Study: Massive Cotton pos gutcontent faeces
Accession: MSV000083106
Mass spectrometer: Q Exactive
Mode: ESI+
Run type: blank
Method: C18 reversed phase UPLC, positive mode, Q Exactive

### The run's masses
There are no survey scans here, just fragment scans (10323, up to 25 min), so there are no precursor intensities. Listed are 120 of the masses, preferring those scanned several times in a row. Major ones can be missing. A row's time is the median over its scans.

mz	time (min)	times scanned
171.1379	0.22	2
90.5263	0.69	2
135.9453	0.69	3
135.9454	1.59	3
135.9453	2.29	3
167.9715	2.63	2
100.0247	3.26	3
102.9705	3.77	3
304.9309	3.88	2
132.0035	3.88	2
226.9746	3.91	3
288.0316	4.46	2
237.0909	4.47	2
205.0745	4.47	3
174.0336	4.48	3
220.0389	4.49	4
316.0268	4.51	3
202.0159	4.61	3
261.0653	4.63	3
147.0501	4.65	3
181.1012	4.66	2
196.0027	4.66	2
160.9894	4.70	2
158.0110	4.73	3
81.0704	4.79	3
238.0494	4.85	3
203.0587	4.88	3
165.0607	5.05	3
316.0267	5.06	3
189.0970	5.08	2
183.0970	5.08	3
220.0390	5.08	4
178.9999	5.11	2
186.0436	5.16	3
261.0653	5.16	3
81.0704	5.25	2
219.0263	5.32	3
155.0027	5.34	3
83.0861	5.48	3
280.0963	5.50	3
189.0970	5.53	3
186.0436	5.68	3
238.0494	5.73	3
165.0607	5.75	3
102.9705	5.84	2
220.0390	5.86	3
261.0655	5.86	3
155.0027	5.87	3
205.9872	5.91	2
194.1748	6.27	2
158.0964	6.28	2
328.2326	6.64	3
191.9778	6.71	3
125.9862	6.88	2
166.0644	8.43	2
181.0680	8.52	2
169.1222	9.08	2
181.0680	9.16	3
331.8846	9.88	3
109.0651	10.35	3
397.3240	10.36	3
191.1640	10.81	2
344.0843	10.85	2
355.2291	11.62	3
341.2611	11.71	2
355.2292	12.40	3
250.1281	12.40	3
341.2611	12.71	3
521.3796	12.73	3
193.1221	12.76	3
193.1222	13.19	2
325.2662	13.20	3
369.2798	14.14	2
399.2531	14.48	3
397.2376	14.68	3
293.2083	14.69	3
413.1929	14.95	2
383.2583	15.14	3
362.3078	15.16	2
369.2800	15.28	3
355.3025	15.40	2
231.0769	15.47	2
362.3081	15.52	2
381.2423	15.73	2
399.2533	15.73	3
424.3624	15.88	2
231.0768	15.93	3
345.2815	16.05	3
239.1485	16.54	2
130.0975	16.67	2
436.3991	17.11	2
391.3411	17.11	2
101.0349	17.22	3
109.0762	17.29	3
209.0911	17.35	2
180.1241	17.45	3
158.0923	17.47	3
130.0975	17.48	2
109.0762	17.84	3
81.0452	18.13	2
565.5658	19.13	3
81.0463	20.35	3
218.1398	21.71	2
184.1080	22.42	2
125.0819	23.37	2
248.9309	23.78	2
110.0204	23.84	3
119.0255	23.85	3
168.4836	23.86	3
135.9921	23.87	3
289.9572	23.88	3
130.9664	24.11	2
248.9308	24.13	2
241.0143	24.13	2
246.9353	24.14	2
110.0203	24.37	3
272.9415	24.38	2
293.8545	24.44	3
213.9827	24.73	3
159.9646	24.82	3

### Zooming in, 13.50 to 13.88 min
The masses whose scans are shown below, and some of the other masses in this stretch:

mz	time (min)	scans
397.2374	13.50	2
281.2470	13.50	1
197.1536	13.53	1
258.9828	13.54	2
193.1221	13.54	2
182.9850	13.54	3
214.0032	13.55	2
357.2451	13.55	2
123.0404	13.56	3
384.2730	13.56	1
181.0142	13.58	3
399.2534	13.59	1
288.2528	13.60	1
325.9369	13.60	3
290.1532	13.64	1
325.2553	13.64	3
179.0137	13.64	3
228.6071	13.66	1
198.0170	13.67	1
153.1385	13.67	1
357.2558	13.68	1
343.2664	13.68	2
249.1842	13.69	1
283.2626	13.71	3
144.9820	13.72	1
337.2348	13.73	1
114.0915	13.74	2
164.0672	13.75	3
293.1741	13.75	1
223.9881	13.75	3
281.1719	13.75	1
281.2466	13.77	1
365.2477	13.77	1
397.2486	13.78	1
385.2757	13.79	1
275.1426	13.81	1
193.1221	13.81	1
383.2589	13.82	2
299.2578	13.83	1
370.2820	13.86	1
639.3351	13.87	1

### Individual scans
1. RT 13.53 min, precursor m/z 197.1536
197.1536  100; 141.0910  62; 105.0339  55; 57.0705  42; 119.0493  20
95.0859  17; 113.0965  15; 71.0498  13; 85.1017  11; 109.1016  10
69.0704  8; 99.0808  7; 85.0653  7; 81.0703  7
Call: The ion is C12H21O2+. Estimated probability 1.00.
Peaks:
- 57.0705 = C4H9+
- 69.0704 = C5H9+
- 71.0498 = C4H7O+
- 81.0703 = C6H9+
- 85.0653 = C5H9O+
- 85.1017 = C6H13+
- 95.0859 = C7H11+
- 99.0808 = C6H11O+ (loss of C6H10O)
- 109.1016 = C8H13+ (loss of C4H8O2)
- 113.0965 = C7H13O+ (loss of C5H8O)
- 141.0910 = C8H13O2+ (loss of C4H8)
- 197.1536 = C12H21O2+ precursor

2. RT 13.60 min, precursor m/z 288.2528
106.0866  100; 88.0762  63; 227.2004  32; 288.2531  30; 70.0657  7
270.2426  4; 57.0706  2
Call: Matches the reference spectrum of Lauryl diethanolamide. Formula C16H33NO3, ion [M+H]+, structure CCCCCCCCCCCC(=O)N(CCO)CCO. The spectrum does not place double bonds or branches. Compound class: Lipids and lipid-like molecules / Fatty Acyls.
Peaks:
- 70.0657 = C4H8N+
- 88.0762 = C4H10NO+
- 106.0866 = C4H12NO2+
- 227.2004 = C14H27O2+ (loss of C2H7NO)
- 270.2426 = C16H32NO2+ (loss of H2O)
- 288.2531 = C16H34NO3+ precursor

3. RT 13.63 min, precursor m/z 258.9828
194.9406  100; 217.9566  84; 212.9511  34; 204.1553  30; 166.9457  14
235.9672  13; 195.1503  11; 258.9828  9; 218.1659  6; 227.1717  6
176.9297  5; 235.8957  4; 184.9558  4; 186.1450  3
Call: Reads as inorganic or metal-containing ion. Estimated probability 0.80.

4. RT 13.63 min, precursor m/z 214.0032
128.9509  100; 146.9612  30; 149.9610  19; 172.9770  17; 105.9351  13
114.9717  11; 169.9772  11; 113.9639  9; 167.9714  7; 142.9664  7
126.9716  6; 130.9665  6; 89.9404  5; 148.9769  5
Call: Reads as inorganic or metal-containing ion. Estimated probability 0.80.

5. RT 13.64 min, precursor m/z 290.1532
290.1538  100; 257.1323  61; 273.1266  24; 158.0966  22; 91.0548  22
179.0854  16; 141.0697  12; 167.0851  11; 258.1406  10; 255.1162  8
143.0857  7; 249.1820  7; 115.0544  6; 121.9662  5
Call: Mass differences fit H2O + NH3 to 255.1162. Formula candidates: C12H24N3O3S+, score 0.52. If right, neutral C12H23N3O3S, [M+H]+. Assuming C12H24N3O3S+: assigned product ions: 273.1266 C12H21N2O3S+, 255.1162 C12H19N2O2S+, 179.0854 C6H15N2O2S+, 167.0851 C5H15N2O2S+, 158.0966 C11H12N+, 143.0857 C11H11+, 141.0697 C11H9+, 115.0544 C9H7+, 91.0548 C7H7+. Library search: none.

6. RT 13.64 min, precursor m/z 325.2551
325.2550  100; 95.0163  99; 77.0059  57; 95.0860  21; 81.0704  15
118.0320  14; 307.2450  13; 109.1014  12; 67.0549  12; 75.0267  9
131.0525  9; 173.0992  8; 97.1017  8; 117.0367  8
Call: Mass differences fit H2O to 307.2450. Fragments with one fitting formula: 109.1014 C8H13+, 97.1017 C7H13+, 95.0860 C7H11+, 81.0704 C6H9+, 67.0549 C5H7+. Formula: undetermined. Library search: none.

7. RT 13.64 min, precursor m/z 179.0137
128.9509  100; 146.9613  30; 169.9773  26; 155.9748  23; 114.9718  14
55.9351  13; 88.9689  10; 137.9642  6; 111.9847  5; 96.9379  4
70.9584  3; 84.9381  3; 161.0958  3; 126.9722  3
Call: Reads as inorganic or metal-containing ion. Estimated probability 0.80.

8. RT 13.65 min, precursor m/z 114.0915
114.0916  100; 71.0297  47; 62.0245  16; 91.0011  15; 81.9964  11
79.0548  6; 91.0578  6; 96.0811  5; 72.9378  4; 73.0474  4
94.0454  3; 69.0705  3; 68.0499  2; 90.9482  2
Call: Tentative composition C6H12NO+.

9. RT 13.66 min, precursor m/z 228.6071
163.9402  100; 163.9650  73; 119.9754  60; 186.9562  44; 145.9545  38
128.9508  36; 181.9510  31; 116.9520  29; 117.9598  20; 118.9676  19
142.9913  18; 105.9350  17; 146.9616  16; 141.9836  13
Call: Reads as inorganic or metal-containing ion. Estimated probability 0.80.

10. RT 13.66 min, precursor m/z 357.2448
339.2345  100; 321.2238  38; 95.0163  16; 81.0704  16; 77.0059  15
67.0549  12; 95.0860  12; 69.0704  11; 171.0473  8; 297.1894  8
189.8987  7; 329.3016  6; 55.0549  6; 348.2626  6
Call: Mass differences fit H2O to 339.2345, 2 H2O to 321.2238. Fragments with one fitting formula: 95.0860 C7H11+, 81.0704 C6H9+, 69.0704 C5H9+, 67.0549 C5H7+, 55.0549 C4H7+. Formula: undetermined. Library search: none.

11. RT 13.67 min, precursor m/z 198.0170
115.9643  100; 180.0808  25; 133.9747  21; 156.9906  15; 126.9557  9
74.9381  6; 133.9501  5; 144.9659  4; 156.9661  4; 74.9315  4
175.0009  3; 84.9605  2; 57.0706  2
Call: Reads as inorganic or metal-containing ion. Estimated probability 0.80.

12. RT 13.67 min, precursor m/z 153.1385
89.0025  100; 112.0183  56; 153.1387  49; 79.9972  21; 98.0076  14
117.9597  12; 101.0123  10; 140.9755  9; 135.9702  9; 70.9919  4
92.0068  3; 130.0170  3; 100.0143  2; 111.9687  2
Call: The ion is C9H17N2+. Another ion of the same compound would help confirm this. Some main peaks are unassigned, so the spectrum may be mixed.

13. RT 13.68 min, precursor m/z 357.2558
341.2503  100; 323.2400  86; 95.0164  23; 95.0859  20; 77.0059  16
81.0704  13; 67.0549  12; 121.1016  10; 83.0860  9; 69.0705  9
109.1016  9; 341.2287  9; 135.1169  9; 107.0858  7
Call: Fragments with one fitting formula: 135.1169 C10H15+, 121.1016 C9H13+, 109.1016 C8H13+, 107.0858 C8H11+, 95.0859 C7H11+, 83.0860 C6H11+, 81.0704 C6H9+, 69.0705 C5H9+, 67.0549 C5H7+. Formula: undetermined. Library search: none.

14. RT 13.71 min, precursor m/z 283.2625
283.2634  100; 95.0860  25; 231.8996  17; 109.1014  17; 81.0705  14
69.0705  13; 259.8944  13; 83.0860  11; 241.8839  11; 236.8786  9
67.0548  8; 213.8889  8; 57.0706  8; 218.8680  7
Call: C18H35O2+; most likely C18H34O2 as [M+H]+. No structure assigned. Estimated probability 0.72.
Peaks:
- 57.0706 = C4H9+
- 67.0548 = C5H7+
- 69.0705 = C5H9+
- 81.0705 = C6H9+
- 83.0860 = C6H11+
- 95.0860 = C7H11+
- 109.1014 = C8H13+
- 283.2634 = C18H35O2+ precursor

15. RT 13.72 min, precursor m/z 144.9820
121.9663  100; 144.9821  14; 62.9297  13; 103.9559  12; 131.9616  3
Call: Reads as inorganic or metal-containing ion. Estimated probability 0.80.

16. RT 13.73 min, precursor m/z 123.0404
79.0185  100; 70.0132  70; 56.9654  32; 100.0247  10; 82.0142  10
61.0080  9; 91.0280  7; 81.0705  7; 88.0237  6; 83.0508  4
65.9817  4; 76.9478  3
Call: Reads as magnesium adduct ion (MgC4H7N2O+). Estimated probability 0.75.

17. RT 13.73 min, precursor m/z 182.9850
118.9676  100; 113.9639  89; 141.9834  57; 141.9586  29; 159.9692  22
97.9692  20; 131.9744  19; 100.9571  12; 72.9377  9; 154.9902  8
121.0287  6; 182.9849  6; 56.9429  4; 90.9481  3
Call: Reads as iron adduct ion (FeC5H7N2O2+). Estimated probability 0.93.

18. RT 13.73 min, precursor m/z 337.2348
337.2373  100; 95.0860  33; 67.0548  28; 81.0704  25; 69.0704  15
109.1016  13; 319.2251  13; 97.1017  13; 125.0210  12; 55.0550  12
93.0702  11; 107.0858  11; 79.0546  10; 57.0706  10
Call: Tentative composition C18H34NaO4+. Estimated probability 0.53.
Peaks:
- 55.0550 = C4H7+
- 57.0706 = C4H9+
- 67.0548 = C5H7+
- 69.0704 = C5H9+
- 79.0546 = C6H7+
- 81.0704 = C6H9+
- 93.0702 = C7H9+
- 95.0860 = C7H11+
- 97.1017 = C7H13+
- 107.0858 = C8H11+
- 109.1016 = C8H13+
- 125.0210 = C4H6NaO3+
- 319.2251 = C18H32NaO3+ (loss of H2O)
- 337.2373 = C18H34NaO4+ precursor

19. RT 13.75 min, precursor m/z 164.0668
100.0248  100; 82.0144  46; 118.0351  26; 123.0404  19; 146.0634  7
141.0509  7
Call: Reads as magnesium adduct ion (MgC6H10N3O+). Estimated probability 0.56.

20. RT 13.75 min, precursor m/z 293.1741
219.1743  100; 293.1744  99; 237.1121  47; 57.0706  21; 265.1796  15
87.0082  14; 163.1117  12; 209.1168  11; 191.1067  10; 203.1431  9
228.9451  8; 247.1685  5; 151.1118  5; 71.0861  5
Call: C17H25O4+; most likely C17H24O4 as [M+H]+. No structure assigned. Estimated probability 0.94.
Chance of each structure for C17H24O4 [M+H]+:
- 48% 3-(3,5-ditert-butyl-4-hydroxyphenyl)-2-oxopropanoic acid, CC(C)(C)c1cc(CC(=O)C(=O)O)cc(C(C)(C)C)c1O
- 52% not listed
Peaks:
- 57.0706 = C4H9+
- 71.0861 = C5H11+
- 87.0082 = C3H3O3+
- 151.1118 = C10H15O+
- 163.1117 = C11H15O+
- 191.1067 = C12H15O2+
- 203.1431 = C14H19O+ (loss of C3H6O3)
- 219.1743 = C15H23O+ (loss of C2H2O3)
- 237.1121 = C13H17O4+ (loss of C4H8)
- 265.1796 = C16H25O3+ (loss of CO)
- 293.1744 = C17H25O4+ precursor

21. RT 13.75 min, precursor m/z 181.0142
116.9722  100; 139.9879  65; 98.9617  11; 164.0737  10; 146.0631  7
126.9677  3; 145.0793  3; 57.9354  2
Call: Reads as inorganic or metal-containing ion. Estimated probability 0.80.

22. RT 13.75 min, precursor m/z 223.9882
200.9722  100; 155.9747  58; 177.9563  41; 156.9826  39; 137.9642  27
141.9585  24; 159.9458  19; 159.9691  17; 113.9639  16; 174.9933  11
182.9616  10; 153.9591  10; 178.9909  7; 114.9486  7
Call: Reads as inorganic or metal-containing ion. Estimated probability 0.80.

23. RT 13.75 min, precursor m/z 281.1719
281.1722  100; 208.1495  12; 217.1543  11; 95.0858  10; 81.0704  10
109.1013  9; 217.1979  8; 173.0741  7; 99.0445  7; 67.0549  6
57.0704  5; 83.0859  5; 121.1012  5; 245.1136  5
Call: Tentative composition C14H26NaO4+. The call may need more than this one scan. Estimated probability 0.68.
Peaks:
- 57.0704 = C4H9+
- 67.0549 = C5H7+
- 81.0704 = C6H9+
- 83.0859 = C6H11+
- 95.0858 = C7H11+
- 99.0445 = C5H7O2+
- 109.1013 = C8H13+
- 121.1012 = C9H13+
- 281.1722 = C14H26NaO4+ precursor

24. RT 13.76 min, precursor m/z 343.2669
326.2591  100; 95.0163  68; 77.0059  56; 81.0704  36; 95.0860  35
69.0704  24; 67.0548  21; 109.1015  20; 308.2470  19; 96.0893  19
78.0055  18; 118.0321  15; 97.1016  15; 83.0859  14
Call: Tentative composition C20H39O2S+. This scan alone may not settle the call. Estimated probability 0.70.
Chance of each structure for C20H38O2S [M+H]+:
- 11% CCCCCC=CCC=CCCCCCCCCS(=O)CCO (in silico)
- 89% not listed
Peaks:
- 67.0548 = C5H7+
- 69.0704 = C5H9+
- 77.0059 = C2H5OS+
- 81.0704 = C6H9+
- 83.0859 = C6H11+
- 95.0163 = C2H7O2S+
- 95.0860 = C7H11+
- 97.1016 = C7H13+
- 109.1015 = C8H13+

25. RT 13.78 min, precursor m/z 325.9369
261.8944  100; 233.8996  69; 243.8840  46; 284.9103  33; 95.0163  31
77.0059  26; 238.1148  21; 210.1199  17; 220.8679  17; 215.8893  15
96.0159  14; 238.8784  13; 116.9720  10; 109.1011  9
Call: Reads as inorganic or metal-containing ion. Estimated probability 0.80.

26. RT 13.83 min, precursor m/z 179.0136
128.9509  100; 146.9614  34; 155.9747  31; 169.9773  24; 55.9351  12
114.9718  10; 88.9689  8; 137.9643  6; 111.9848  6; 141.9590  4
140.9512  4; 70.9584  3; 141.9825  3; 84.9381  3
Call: Reads as inorganic or metal-containing ion. Estimated probability 0.80.

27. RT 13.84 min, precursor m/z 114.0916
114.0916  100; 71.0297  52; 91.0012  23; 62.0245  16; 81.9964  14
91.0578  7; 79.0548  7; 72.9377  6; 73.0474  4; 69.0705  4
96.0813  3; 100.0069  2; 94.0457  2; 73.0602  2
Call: Tentative composition C6H12NO+. Some main peaks are unassigned, so the spectrum may be mixed.

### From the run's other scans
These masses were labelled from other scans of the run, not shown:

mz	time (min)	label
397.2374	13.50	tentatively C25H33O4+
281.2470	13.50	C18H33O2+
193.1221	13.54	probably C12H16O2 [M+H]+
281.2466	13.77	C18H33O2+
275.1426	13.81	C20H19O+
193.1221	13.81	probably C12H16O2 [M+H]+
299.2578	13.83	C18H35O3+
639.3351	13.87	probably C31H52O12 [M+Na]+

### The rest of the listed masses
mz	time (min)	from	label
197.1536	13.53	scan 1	C12H21O2+
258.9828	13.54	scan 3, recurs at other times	probably an inorganic or metal-containing ion (perhaps background, or a peak's tail)
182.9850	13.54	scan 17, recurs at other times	probably an iron adduct ion (perhaps background, or a peak's tail)
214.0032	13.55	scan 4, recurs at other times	probably an inorganic or metal-containing ion (perhaps background, or a peak's tail)
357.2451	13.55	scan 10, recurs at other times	unknown (perhaps background, or a peak's tail)
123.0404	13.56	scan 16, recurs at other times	probably a magnesium adduct ion (perhaps background, or a peak's tail)
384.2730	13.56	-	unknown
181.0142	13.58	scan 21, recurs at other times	probably an inorganic or metal-containing ion (perhaps background, or a peak's tail)
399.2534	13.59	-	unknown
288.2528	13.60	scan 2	putatively Lauryl diethanolamide or an isomer, C16H33NO3 [M+H]+, usually a lab contaminant
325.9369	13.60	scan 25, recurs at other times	probably an inorganic or metal-containing ion (perhaps background, or a peak's tail)
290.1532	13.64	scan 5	unknown
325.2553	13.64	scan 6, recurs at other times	unknown (perhaps background, or a peak's tail)
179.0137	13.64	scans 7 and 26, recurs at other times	probably an inorganic or metal-containing ion (perhaps background, or a peak's tail)
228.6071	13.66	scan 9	probably an inorganic or metal-containing ion
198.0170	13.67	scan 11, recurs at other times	probably an inorganic or metal-containing ion (perhaps background, or a peak's tail)
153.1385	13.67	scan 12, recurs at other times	probably C9H17N2+ (the spectrum may be mixed) (perhaps background, or a peak's tail)
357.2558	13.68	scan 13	unknown
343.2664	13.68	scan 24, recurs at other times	tentatively C20H39O2S+ (perhaps background, or a peak's tail)
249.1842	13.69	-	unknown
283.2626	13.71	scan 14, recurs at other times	probably C18H34O2 [M+H]+ (perhaps background, or a peak's tail)
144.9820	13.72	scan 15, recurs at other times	probably an inorganic or metal-containing ion (perhaps background, or a peak's tail)
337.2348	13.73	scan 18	tentatively C18H34NaO4+
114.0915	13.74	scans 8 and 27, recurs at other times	tentatively C6H12NO+ (perhaps background, or a peak's tail)
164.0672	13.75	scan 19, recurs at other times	probably a magnesium adduct ion (perhaps background, or a peak's tail)
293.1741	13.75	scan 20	probably C17H24O4 [M+H]+
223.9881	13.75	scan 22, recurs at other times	probably an inorganic or metal-containing ion (perhaps background, or a peak's tail)
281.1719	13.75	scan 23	tentatively C14H26NaO4+
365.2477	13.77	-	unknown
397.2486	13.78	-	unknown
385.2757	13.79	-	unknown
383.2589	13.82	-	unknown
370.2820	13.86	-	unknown